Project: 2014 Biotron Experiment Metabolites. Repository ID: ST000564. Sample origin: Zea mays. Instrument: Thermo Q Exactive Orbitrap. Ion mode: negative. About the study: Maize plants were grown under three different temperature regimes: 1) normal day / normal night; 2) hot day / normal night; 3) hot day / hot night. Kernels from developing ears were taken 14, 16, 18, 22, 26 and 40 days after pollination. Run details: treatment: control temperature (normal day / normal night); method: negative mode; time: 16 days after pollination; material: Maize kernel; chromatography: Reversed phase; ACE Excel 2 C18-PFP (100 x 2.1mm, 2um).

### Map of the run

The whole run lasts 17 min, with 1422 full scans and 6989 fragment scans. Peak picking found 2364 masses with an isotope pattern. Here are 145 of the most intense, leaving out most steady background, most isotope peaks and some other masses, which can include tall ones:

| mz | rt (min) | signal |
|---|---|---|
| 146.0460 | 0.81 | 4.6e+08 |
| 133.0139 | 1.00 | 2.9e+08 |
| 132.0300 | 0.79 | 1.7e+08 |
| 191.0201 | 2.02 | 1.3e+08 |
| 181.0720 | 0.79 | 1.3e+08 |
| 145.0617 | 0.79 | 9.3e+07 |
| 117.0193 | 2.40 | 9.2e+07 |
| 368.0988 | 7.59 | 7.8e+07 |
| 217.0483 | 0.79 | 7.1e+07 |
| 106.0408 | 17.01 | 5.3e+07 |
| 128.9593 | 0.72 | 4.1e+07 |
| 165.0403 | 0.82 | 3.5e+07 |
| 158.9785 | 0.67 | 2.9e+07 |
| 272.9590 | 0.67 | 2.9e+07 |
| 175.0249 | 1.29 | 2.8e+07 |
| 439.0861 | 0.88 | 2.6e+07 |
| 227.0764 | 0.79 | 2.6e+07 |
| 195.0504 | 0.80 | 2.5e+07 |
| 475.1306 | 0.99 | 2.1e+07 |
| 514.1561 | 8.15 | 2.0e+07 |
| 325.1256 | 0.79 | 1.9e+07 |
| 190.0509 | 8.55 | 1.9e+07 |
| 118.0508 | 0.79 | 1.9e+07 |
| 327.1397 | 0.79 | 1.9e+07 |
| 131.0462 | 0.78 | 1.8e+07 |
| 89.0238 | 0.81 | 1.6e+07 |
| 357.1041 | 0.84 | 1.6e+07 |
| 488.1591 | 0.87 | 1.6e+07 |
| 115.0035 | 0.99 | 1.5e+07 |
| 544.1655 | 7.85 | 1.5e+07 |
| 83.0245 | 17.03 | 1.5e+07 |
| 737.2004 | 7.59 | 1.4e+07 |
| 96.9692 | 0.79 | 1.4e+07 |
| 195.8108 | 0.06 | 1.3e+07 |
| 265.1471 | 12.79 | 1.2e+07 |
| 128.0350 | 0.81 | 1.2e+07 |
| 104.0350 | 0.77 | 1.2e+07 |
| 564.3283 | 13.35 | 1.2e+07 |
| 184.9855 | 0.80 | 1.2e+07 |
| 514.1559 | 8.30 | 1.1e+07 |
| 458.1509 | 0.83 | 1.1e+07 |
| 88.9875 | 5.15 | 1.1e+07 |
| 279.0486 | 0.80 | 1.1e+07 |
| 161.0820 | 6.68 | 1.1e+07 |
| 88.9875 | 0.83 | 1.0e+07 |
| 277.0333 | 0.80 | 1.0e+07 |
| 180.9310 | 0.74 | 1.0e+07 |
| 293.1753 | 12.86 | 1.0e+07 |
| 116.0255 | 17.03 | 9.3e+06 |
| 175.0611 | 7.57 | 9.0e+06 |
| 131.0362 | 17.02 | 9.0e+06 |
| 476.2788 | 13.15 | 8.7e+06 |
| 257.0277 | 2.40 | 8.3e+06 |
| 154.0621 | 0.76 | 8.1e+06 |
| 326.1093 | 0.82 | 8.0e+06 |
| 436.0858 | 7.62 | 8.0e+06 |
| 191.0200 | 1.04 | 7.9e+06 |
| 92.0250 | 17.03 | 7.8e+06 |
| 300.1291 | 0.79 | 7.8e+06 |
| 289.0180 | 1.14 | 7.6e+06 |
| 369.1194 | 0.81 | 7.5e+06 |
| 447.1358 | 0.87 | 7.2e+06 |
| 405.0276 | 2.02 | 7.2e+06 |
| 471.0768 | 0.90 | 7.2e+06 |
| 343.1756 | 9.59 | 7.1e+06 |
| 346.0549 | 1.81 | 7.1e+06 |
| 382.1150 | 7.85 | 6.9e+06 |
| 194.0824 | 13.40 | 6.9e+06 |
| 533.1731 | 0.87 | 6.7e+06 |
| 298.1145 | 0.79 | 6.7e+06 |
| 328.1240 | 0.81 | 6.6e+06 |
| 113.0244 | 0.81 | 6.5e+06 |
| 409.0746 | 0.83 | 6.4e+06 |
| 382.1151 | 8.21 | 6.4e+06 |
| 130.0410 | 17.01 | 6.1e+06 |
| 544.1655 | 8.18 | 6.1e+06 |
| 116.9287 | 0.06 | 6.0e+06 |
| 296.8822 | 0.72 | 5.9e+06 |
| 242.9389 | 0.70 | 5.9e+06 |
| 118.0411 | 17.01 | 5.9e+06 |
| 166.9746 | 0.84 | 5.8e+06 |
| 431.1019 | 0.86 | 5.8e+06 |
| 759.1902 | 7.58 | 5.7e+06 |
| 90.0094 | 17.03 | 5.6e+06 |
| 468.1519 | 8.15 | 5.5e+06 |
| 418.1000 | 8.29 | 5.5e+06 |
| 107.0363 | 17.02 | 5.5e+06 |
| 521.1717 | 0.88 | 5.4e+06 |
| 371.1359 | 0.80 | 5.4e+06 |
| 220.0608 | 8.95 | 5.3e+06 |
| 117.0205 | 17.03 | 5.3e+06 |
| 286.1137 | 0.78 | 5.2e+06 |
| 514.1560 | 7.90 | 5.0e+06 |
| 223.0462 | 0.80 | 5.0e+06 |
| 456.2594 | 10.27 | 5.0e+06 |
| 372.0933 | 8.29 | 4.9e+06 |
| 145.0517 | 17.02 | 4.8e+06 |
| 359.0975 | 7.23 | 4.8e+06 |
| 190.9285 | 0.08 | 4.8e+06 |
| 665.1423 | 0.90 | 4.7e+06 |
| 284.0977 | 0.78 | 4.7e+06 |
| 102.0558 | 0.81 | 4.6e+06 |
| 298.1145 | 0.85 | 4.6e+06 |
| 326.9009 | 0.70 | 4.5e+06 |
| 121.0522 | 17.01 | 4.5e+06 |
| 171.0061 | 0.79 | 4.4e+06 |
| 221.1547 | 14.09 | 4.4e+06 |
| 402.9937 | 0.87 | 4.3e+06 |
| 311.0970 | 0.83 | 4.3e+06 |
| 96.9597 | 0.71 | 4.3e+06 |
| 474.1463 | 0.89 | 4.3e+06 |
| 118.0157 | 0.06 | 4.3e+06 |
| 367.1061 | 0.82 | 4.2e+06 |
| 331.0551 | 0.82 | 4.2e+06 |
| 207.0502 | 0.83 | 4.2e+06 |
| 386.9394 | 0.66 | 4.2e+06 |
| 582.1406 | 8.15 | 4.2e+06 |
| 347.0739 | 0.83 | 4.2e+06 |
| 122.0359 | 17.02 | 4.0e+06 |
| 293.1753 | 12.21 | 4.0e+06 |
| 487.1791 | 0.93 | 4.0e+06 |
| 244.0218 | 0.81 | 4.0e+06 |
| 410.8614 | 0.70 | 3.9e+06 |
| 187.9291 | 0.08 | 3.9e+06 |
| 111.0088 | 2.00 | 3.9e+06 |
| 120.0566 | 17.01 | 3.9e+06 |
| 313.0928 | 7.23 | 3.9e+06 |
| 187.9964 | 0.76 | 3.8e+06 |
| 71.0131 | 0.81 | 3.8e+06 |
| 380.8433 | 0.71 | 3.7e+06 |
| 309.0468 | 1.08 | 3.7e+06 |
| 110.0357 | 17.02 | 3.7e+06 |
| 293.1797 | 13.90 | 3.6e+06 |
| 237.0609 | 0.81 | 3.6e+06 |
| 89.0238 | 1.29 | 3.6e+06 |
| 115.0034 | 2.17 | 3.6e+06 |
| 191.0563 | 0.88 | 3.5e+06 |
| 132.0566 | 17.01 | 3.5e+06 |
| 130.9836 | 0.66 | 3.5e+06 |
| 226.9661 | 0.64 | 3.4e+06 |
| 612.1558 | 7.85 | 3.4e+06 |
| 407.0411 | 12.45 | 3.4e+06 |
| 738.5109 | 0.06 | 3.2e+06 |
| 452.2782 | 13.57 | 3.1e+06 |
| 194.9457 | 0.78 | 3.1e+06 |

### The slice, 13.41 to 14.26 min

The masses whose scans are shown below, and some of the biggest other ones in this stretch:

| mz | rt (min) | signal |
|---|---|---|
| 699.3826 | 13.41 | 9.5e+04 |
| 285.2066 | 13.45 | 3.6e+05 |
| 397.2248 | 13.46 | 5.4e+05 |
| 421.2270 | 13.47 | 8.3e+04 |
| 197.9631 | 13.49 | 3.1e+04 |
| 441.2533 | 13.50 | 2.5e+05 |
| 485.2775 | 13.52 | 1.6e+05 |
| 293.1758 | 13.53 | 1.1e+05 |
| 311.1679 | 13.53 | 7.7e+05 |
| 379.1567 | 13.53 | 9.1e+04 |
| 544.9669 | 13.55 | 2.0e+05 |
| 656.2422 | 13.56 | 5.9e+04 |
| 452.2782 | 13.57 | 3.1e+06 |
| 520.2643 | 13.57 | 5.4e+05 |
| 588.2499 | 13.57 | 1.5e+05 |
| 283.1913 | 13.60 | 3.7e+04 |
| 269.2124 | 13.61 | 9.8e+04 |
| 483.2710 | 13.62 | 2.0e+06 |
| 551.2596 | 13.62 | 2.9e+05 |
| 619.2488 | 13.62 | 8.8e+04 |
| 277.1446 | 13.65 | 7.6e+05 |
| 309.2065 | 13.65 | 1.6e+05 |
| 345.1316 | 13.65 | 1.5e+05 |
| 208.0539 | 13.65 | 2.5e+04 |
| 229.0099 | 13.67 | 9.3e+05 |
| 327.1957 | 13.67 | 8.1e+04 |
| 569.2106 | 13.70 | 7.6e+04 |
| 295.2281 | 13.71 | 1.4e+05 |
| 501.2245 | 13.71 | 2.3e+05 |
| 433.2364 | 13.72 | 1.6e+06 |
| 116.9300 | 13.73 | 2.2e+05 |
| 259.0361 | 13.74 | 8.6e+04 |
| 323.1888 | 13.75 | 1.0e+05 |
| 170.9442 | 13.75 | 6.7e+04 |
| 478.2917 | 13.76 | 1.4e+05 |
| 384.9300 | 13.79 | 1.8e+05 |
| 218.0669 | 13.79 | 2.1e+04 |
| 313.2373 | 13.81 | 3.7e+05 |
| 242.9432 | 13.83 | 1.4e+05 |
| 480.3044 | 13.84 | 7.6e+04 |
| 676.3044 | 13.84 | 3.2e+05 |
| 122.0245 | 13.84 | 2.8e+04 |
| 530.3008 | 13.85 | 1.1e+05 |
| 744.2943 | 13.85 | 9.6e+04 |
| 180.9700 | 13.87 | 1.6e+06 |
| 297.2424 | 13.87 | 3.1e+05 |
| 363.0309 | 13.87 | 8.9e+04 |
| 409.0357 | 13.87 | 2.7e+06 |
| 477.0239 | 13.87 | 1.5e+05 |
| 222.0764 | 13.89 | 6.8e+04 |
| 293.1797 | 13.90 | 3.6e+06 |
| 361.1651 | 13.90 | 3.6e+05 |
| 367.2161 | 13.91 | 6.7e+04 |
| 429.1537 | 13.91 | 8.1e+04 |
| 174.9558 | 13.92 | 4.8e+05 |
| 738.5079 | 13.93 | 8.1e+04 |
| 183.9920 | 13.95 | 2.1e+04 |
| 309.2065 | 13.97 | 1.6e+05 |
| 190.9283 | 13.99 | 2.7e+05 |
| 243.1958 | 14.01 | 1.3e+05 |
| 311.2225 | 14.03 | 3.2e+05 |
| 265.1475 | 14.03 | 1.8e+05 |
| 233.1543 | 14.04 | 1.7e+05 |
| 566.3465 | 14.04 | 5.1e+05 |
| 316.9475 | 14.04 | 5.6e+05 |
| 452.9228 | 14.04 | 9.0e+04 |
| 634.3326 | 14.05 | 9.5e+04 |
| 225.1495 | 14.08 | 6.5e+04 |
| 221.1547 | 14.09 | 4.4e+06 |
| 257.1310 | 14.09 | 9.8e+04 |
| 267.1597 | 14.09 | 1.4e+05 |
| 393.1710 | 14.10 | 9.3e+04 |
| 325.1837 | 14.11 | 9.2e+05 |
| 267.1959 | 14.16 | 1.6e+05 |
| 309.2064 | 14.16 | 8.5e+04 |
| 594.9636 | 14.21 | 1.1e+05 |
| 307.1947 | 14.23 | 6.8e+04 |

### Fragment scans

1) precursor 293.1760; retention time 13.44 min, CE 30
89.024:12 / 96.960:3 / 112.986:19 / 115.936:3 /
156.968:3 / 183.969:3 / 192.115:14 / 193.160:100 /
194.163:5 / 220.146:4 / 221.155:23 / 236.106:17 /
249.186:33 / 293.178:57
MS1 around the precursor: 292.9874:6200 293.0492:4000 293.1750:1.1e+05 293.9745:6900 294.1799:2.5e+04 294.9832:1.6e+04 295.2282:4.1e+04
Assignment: Small ions: 89.024 C3H5O3-.

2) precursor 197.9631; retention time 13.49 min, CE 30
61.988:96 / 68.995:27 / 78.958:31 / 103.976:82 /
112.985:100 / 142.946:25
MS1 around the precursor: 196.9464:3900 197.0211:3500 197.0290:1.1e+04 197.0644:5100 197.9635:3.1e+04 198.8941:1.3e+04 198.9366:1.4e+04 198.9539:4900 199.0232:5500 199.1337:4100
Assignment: Probably not a sample metabolite as such: salt cluster ion, C2NO5F3Na-. Estimated probability 0.97.

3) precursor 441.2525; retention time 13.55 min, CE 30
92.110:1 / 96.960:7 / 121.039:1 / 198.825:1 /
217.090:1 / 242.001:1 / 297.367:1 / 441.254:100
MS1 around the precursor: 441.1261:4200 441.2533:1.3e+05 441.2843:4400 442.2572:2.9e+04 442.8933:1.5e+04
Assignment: Not annotated.

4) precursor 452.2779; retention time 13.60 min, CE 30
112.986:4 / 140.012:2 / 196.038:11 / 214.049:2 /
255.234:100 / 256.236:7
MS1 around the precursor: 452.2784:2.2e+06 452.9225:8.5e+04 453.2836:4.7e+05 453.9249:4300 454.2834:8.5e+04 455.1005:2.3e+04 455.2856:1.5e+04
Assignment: [M-H]- of LPE 16:0, C21H44NO7P (rule-based lipid annotation). The spectrum gives chain length, not branching or attachment site.
Peak assignments: 196.038: C5H11NO5P-

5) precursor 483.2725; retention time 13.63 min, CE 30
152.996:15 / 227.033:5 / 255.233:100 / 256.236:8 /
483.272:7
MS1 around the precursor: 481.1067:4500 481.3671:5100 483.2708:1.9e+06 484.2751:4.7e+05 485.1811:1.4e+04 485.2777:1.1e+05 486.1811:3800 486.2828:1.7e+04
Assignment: Fragments are those of a lysophosphatidylglycerol. Mass fits LPG 16:0, C22H45O9P, as [M-H]-. The spectrum gives chain length, not branching or attachment site.
Peak assignments: 483.272: precursor | 255.233: C16H31O2- | 227.033: C6H12O7P- | 152.996: C3H6O5P-

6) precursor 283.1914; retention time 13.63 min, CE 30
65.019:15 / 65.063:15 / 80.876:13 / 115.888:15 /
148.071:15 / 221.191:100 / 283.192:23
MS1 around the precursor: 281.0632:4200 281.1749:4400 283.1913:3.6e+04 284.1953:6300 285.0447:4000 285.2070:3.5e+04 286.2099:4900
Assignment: No confident match or formula.

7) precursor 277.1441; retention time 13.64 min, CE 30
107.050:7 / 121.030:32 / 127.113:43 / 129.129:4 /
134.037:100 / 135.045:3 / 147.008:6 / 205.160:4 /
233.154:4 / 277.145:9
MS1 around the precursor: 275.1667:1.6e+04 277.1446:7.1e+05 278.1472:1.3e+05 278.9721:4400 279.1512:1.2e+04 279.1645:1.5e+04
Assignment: MEHP, C16H22O4, [M-H]-, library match (level 2). SMILES CCCCC(CC)COC(=O)c1ccccc1C(=O)O Could also be Dibutyl phthalate (CCCCOC(=O)c1ccccc1C(=O)OCCCC). Compound class: Benzenoids > Benzene and substituted derivatives.
Peak assignments: 277.145: precursor | 233.154: C15H21O2- (CO2 lost) | 135.045: C8H7O2- | 134.037: C8H6O2-• | 129.129: C8H17O- | 127.113: C8H15O- | 121.030: C7H5O2- | 107.050: C7H7O-

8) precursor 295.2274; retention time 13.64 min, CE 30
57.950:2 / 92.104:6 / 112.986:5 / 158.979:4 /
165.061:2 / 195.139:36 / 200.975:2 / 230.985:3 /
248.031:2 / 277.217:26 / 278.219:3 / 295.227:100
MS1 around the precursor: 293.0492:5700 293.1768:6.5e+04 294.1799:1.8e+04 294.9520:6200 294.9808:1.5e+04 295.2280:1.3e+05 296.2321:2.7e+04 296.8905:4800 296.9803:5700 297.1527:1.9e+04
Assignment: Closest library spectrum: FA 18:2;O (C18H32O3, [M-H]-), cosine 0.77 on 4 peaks; too weak to name it.

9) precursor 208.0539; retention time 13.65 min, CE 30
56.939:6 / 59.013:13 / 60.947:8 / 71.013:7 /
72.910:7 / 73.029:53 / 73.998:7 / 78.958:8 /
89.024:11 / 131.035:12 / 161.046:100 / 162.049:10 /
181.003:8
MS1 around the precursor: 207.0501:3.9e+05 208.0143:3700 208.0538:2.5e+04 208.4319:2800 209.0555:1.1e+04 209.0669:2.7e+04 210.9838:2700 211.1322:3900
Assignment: Small ions: 131.035 C5H7O4-.

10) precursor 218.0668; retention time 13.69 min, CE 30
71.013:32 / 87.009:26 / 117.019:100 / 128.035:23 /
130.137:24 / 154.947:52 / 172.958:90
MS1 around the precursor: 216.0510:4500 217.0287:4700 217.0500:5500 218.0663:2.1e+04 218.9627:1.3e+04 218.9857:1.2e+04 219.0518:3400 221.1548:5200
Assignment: Small ions: 128.035 C5H6NO3-, 117.019 C4H5O4-, 87.009 C3H3O3-.

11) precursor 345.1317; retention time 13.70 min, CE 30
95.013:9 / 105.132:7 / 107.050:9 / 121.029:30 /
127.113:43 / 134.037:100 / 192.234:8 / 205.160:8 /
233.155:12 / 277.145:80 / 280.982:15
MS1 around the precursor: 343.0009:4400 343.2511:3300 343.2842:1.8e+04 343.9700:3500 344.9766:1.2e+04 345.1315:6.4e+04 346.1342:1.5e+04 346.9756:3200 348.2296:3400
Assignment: Elutes with scan 7, and together they fit one molecule, C16H22O4, as [M-H]- there and [M-H+HCOONa]- here. From this scan alone: Small ions: 127.113 C8H15O-, 107.050 C7H7O-.

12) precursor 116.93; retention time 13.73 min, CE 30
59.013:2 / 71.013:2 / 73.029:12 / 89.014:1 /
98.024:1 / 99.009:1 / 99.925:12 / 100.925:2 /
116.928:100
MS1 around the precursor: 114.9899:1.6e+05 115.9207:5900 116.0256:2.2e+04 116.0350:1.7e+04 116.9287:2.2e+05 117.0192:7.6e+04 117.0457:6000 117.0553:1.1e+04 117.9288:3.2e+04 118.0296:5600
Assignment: Unknown.

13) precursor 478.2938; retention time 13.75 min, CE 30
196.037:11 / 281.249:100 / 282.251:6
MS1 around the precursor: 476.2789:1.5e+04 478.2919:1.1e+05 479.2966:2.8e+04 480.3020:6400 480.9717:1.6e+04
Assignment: lysophosphatidylethanolamine; LPE 18:1; C23H46NO7P; [M-H]-.
Peak assignments: 281.249: C18H33O2- | 196.037: C5H11NO5P-

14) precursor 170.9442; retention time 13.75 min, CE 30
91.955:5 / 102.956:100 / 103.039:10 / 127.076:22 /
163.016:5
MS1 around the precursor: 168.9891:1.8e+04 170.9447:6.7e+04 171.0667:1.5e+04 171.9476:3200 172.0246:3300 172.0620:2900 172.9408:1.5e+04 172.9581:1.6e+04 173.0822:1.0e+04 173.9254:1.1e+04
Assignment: No annotation.

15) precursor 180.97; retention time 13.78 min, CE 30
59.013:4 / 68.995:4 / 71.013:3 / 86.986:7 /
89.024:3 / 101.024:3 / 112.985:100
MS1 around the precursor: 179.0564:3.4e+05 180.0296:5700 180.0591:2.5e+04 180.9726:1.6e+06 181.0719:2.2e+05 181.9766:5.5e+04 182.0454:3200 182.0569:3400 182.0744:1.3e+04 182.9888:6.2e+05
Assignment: Likely inorganic or metal-containing ion. Estimated probability 0.80.

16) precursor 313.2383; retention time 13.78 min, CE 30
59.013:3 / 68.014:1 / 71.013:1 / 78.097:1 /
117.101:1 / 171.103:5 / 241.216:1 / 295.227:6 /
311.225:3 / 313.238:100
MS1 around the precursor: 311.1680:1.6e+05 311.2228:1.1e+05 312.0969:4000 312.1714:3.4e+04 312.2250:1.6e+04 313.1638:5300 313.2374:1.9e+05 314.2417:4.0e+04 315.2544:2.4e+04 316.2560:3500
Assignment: Small ions: 171.103 C9H15O3-, 68.014 C3H2NO-.

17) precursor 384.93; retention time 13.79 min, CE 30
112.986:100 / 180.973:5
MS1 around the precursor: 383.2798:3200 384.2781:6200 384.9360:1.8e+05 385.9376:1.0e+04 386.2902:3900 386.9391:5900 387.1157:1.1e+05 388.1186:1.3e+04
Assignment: Likely inorganic or metal-containing ion. Estimated probability 0.80.

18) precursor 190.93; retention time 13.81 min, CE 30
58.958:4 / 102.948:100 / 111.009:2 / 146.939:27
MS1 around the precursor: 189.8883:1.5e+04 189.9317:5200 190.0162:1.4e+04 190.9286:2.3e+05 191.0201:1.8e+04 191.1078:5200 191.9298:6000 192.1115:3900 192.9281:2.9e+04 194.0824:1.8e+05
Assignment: Likely inorganic or metal-containing ion. Estimated probability 0.80.

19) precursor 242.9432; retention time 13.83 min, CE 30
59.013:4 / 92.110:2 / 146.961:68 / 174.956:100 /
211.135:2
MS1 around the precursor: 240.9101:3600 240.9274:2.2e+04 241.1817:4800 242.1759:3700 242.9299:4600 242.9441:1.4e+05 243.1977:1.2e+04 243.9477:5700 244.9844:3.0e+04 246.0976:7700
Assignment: Likely inorganic or metal-containing ion. Estimated probability 0.80.

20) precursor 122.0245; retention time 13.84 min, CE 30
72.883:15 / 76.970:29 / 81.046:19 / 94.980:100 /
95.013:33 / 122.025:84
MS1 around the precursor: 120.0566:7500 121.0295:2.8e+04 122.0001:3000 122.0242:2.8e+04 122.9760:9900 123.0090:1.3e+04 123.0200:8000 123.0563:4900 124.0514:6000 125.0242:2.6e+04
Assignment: Small ions: 95.013 C5H3O2-.

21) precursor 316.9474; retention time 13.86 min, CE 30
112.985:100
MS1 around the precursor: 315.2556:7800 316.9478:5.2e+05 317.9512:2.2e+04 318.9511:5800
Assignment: Probably not a sample metabolite as such: salt cluster ion, C5HO6F6Na2-. Estimated probability 0.95.

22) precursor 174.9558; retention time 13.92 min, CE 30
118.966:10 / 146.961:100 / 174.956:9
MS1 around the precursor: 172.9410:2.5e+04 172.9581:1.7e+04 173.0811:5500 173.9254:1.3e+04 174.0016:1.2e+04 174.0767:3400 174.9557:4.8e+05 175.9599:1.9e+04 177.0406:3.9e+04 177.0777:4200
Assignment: Probably not a sample metabolite as such: calcium adduct ion, CaC3H3O6-. Estimated probability 0.89.

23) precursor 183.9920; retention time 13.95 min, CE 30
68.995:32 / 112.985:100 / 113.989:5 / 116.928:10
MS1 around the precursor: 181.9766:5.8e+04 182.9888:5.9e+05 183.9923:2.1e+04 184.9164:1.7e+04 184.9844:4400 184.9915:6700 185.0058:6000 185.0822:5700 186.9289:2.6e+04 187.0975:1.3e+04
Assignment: Ion C3HF6O2-, likely [M-H]- of C3H2F6O2; structure open. What was isolated is the M+1 isotope of that ion. Estimated probability 0.73.

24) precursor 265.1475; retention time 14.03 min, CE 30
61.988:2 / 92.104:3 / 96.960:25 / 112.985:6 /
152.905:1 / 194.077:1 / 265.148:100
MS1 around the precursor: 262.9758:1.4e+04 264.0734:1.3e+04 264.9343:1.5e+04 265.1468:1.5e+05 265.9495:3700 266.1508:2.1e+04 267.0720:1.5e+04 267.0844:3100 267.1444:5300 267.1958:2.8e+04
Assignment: No annotation.

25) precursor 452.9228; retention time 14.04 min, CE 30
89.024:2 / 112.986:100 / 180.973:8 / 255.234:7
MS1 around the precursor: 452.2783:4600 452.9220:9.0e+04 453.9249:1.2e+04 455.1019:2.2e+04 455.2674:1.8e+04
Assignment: Likely inorganic or metal-containing ion. Estimated probability 0.80.

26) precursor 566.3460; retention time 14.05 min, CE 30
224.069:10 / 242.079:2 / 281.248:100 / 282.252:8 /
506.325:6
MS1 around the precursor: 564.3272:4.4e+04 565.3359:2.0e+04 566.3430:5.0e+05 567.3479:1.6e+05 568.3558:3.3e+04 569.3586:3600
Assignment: Level 3: LPC 18:1 | C26H52NO7P | [M+HCOO]-. Double-bond position and branching are not determined.
Peak assignments: 506.325: C25H49NO7P- (C2H4O2 lost) | 281.248: C18H33O2- | 224.069: C7H15NO5P-

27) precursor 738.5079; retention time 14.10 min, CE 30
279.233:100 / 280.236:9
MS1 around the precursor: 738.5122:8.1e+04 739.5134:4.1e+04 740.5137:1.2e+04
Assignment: Lipid: PE 18:2_18:2 (C41H74NO8P, [M-H]-).
Peak assignments: 279.233: C18H31O2-

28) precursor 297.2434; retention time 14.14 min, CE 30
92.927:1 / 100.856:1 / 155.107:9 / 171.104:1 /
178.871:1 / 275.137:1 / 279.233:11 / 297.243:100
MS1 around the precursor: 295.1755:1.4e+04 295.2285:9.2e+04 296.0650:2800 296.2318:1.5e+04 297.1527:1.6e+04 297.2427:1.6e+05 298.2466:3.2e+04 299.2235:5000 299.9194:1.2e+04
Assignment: Small ions: 155.107 C9H15O2-.

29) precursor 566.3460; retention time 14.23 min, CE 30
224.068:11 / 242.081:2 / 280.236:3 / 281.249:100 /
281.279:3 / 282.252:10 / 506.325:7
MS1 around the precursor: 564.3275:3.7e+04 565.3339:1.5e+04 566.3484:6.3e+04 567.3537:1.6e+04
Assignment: LPC 18:1, C26H52NO7P, [M+HCOO]-; lysophosphatidylcholine by its class-specific fragments.
Peak assignments: 506.325: C25H49NO7P- (C2H4O2 lost) | 281.249: C18H33O2- | 224.068: C7H15NO5P-

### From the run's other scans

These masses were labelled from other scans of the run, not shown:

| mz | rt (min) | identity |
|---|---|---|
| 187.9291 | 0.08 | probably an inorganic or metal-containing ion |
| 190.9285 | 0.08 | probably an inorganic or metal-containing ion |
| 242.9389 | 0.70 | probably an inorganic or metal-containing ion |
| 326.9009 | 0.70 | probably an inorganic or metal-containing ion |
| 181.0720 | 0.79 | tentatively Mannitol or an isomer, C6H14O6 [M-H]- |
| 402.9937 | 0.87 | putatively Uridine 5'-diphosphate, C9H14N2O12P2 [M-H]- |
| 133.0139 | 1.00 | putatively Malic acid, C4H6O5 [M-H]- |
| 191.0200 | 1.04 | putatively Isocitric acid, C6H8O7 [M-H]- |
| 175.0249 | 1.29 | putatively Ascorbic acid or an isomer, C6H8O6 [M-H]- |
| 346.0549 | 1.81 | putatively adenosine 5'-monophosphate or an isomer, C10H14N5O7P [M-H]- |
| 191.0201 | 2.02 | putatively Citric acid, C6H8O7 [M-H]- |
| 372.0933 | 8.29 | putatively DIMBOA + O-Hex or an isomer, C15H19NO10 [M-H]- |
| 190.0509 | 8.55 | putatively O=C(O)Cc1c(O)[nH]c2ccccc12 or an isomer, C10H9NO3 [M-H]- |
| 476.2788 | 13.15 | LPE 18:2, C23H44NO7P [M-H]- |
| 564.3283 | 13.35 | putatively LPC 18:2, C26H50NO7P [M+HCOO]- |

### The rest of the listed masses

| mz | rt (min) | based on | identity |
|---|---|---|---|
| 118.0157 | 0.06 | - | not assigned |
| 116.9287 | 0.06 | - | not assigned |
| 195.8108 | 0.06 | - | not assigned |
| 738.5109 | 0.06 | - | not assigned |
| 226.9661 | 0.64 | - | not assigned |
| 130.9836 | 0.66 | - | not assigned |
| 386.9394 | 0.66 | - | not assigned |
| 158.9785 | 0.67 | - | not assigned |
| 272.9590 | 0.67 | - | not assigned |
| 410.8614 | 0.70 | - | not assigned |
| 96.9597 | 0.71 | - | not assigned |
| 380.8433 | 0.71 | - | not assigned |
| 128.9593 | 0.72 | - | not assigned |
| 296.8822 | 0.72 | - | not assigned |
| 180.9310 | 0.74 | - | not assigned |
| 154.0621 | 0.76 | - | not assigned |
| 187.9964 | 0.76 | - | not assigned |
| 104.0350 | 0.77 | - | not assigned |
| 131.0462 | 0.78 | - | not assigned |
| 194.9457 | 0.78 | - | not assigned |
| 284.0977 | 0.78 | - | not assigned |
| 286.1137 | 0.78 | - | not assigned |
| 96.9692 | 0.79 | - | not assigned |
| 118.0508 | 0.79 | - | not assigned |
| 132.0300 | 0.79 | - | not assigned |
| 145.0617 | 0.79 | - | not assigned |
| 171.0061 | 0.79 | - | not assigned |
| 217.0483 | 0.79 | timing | probably [M+Cl]- of the molecule that gives 181.0720 (tentatively Mannitol or an isomer) |
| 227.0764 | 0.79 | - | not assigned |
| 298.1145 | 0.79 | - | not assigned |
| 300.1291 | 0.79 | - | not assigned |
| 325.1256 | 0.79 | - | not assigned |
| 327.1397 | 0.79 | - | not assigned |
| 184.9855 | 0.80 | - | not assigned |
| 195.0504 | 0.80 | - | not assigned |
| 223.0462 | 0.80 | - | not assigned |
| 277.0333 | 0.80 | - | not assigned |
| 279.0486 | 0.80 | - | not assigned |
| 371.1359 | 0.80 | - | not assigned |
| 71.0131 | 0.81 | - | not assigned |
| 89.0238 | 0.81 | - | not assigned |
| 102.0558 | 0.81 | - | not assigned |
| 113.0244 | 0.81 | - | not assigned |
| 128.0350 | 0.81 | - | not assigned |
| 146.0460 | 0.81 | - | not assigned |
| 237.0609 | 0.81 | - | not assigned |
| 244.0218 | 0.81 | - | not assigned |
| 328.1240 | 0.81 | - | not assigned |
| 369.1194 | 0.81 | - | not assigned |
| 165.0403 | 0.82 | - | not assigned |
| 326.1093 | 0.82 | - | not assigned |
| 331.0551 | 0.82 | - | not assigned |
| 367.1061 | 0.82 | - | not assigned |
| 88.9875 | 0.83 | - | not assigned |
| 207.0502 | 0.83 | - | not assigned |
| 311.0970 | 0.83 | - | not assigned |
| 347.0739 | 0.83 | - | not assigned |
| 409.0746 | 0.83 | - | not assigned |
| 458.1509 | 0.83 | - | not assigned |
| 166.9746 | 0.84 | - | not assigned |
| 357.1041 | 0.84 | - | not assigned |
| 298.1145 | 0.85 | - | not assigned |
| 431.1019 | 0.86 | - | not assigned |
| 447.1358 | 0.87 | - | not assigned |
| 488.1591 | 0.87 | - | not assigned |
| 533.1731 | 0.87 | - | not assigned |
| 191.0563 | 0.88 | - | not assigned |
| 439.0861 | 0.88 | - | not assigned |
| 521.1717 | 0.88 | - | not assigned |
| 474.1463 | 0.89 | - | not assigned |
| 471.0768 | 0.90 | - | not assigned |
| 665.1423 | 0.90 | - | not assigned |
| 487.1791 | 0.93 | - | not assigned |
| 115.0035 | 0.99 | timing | probably [M-H-H2O]- of the molecule that gives 133.0139 (putatively Malic acid) |
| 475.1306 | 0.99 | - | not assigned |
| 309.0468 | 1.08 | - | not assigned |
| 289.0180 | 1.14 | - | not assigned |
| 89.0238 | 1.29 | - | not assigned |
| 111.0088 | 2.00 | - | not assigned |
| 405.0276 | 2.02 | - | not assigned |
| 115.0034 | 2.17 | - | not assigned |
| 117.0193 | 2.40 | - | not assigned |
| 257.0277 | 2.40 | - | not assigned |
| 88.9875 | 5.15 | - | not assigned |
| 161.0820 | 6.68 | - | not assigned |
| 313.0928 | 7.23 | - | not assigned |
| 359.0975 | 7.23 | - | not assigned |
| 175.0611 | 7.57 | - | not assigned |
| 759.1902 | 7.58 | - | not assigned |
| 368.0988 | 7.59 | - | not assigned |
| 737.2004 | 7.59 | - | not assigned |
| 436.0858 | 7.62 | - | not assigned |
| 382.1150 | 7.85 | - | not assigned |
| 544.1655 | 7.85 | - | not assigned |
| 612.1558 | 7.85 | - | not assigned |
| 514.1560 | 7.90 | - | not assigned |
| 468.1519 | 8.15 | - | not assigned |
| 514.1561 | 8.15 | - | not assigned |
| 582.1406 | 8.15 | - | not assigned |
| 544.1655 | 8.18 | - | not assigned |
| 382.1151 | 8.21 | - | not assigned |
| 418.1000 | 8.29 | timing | probably [M+HCOO]- of the molecule that gives 372.0933 (putatively DIMBOA + O-Hex or an isomer) |
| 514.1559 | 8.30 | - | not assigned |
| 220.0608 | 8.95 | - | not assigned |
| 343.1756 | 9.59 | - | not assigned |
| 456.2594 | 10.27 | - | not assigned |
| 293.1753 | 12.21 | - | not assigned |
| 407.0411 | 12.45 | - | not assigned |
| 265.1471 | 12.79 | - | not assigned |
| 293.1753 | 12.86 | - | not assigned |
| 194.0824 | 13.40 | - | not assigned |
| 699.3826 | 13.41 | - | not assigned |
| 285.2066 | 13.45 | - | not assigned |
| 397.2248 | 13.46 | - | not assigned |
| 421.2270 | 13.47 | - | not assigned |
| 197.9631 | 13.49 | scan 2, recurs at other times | probably a salt cluster ion (perhaps background, or a peak's tail) |
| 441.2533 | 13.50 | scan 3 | not assigned |
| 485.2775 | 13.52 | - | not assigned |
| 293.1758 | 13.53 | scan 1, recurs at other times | not assigned (perhaps background, or a peak's tail) |
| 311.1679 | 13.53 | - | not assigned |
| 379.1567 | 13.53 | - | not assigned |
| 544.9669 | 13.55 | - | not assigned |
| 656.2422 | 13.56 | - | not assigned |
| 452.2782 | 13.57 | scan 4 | LPE 16:0, C21H44NO7P [M-H]- |
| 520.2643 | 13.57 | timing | probably [M-H+HCOONa]- of the molecule that gives 452.2782 (LPE 16:0) |
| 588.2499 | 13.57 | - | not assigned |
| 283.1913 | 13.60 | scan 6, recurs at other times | not assigned (perhaps background, or a peak's tail) |
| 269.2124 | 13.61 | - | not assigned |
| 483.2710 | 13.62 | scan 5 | LPG 16:0, C22H45O9P [M-H]- |
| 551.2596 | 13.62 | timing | probably [M-H+HCOONa]- of the molecule that gives 483.2710 (LPG 16:0) |
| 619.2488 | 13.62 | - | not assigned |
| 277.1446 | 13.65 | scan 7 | putatively MEHP or an isomer, C16H22O4 [M-H]-, usually a lab contaminant |
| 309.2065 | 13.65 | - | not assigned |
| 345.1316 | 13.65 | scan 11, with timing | probably [M-H+HCOONa]- of the molecule that gives 277.1446 (putatively MEHP or an isomer), usually a lab contaminant |
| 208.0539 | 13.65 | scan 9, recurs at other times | not assigned (perhaps background, or a peak's tail) |
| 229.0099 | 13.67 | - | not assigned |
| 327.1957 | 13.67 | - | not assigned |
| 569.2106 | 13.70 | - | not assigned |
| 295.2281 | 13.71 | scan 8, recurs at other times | not assigned (perhaps background, or a peak's tail) |
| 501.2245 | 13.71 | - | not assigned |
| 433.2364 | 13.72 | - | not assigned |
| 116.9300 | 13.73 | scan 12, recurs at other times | not assigned (perhaps background, or a peak's tail) |
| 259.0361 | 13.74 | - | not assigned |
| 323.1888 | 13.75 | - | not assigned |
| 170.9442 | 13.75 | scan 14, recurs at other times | not assigned (perhaps background, or a peak's tail) |
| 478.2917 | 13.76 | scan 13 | LPE 18:1, C23H46NO7P [M-H]- |
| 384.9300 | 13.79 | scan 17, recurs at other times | probably an inorganic or metal-containing ion (perhaps background, or a peak's tail) |
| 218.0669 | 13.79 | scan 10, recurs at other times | not assigned (perhaps background, or a peak's tail) |
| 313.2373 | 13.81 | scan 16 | not assigned |
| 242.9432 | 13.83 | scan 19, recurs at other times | probably an inorganic or metal-containing ion (perhaps background, or a peak's tail) |
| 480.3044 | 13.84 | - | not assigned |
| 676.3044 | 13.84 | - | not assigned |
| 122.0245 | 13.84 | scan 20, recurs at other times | not assigned (perhaps background, or a peak's tail) |
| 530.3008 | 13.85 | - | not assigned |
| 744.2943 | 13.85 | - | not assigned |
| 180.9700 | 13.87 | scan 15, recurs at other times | probably an inorganic or metal-containing ion (perhaps background, or a peak's tail) |
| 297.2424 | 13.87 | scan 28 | not assigned |
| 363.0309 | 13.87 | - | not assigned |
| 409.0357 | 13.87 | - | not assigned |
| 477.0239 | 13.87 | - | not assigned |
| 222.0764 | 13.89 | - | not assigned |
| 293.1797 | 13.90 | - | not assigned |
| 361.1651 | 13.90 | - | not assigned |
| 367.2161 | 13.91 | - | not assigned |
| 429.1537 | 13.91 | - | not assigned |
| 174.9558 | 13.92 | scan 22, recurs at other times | probably a calcium adduct ion (perhaps background, or a peak's tail) |
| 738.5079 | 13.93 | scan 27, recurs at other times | PE 18:2_18:2, C41H74NO8P [M-H]- (perhaps background, or a peak's tail) |
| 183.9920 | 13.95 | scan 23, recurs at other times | perhaps an isotope peak of C3HF6O2- (perhaps background, or a peak's tail) |
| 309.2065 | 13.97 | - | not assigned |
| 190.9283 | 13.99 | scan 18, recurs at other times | probably an inorganic or metal-containing ion (perhaps background, or a peak's tail) |
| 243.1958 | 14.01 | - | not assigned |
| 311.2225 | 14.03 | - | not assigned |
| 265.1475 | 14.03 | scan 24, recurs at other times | not assigned (perhaps background, or a peak's tail) |
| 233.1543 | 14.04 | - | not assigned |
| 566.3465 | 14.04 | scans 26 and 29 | LPC 18:1, C26H52NO7P [M+HCOO]- |
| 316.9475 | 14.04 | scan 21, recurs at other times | probably a salt cluster ion (perhaps background, or a peak's tail) |
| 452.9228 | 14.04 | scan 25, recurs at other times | probably an inorganic or metal-containing ion (perhaps background, or a peak's tail) |
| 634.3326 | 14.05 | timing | probably [M+HCOO+HCOONa]- of the molecule that gives 566.3465 (LPC 18:1) |
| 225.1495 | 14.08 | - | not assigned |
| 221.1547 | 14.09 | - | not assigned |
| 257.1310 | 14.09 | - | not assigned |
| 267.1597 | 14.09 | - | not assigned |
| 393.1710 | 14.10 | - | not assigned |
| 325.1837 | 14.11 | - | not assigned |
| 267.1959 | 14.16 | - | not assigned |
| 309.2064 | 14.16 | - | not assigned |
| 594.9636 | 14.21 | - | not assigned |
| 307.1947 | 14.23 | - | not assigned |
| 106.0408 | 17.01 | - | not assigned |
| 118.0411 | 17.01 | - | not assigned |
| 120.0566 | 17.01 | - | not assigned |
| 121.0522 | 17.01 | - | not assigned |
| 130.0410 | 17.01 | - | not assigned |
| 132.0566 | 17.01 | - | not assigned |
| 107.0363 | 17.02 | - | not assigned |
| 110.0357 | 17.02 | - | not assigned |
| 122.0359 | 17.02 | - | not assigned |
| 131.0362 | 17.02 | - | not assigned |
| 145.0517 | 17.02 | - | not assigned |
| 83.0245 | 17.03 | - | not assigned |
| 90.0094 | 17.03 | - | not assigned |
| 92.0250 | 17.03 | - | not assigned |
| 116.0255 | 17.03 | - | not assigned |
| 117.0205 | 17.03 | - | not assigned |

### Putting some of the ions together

- At 0.79 min, 2 masses probably come from one molecule, tentatively Mannitol or an isomer (C6H14O6): 181.0720 [M-H]- and 217.0483 [M+Cl]-.
- At 1.00 min, 2 masses probably come from one molecule, putatively Malic acid (C4H6O5): 133.0139 [M-H]- and 115.0035 [M-H-H2O]-.
- At 8.29 min, 2 masses probably come from one molecule, putatively DIMBOA + O-Hex or an isomer (C15H19NO10): 372.0933 [M-H]- and 418.1000 [M+HCOO]-.
- At 13.57 min, 2 masses probably come from one molecule, LPE 16:0 (C21H44NO7P): 452.2782 [M-H]- and 520.2643 [M-H+HCOONa]-.
- At 13.62 min, 2 masses probably come from one molecule, LPG 16:0 (C22H45O9P): 483.2710 [M-H]- and 551.2596 [M-H+HCOONa]-.
- At 13.65 min, 2 masses probably come from one molecule, putatively MEHP or an isomer (C16H22O4), usually a lab contaminant: 277.1446 [M-H]- and 345.1316 [M-H+HCOONa]-.
- At 14.04 min, 2 masses probably come from one molecule, LPC 18:1 (C26H52NO7P): 566.3465 [M+HCOO]- and 634.3326 [M+HCOO+HCOONa]-.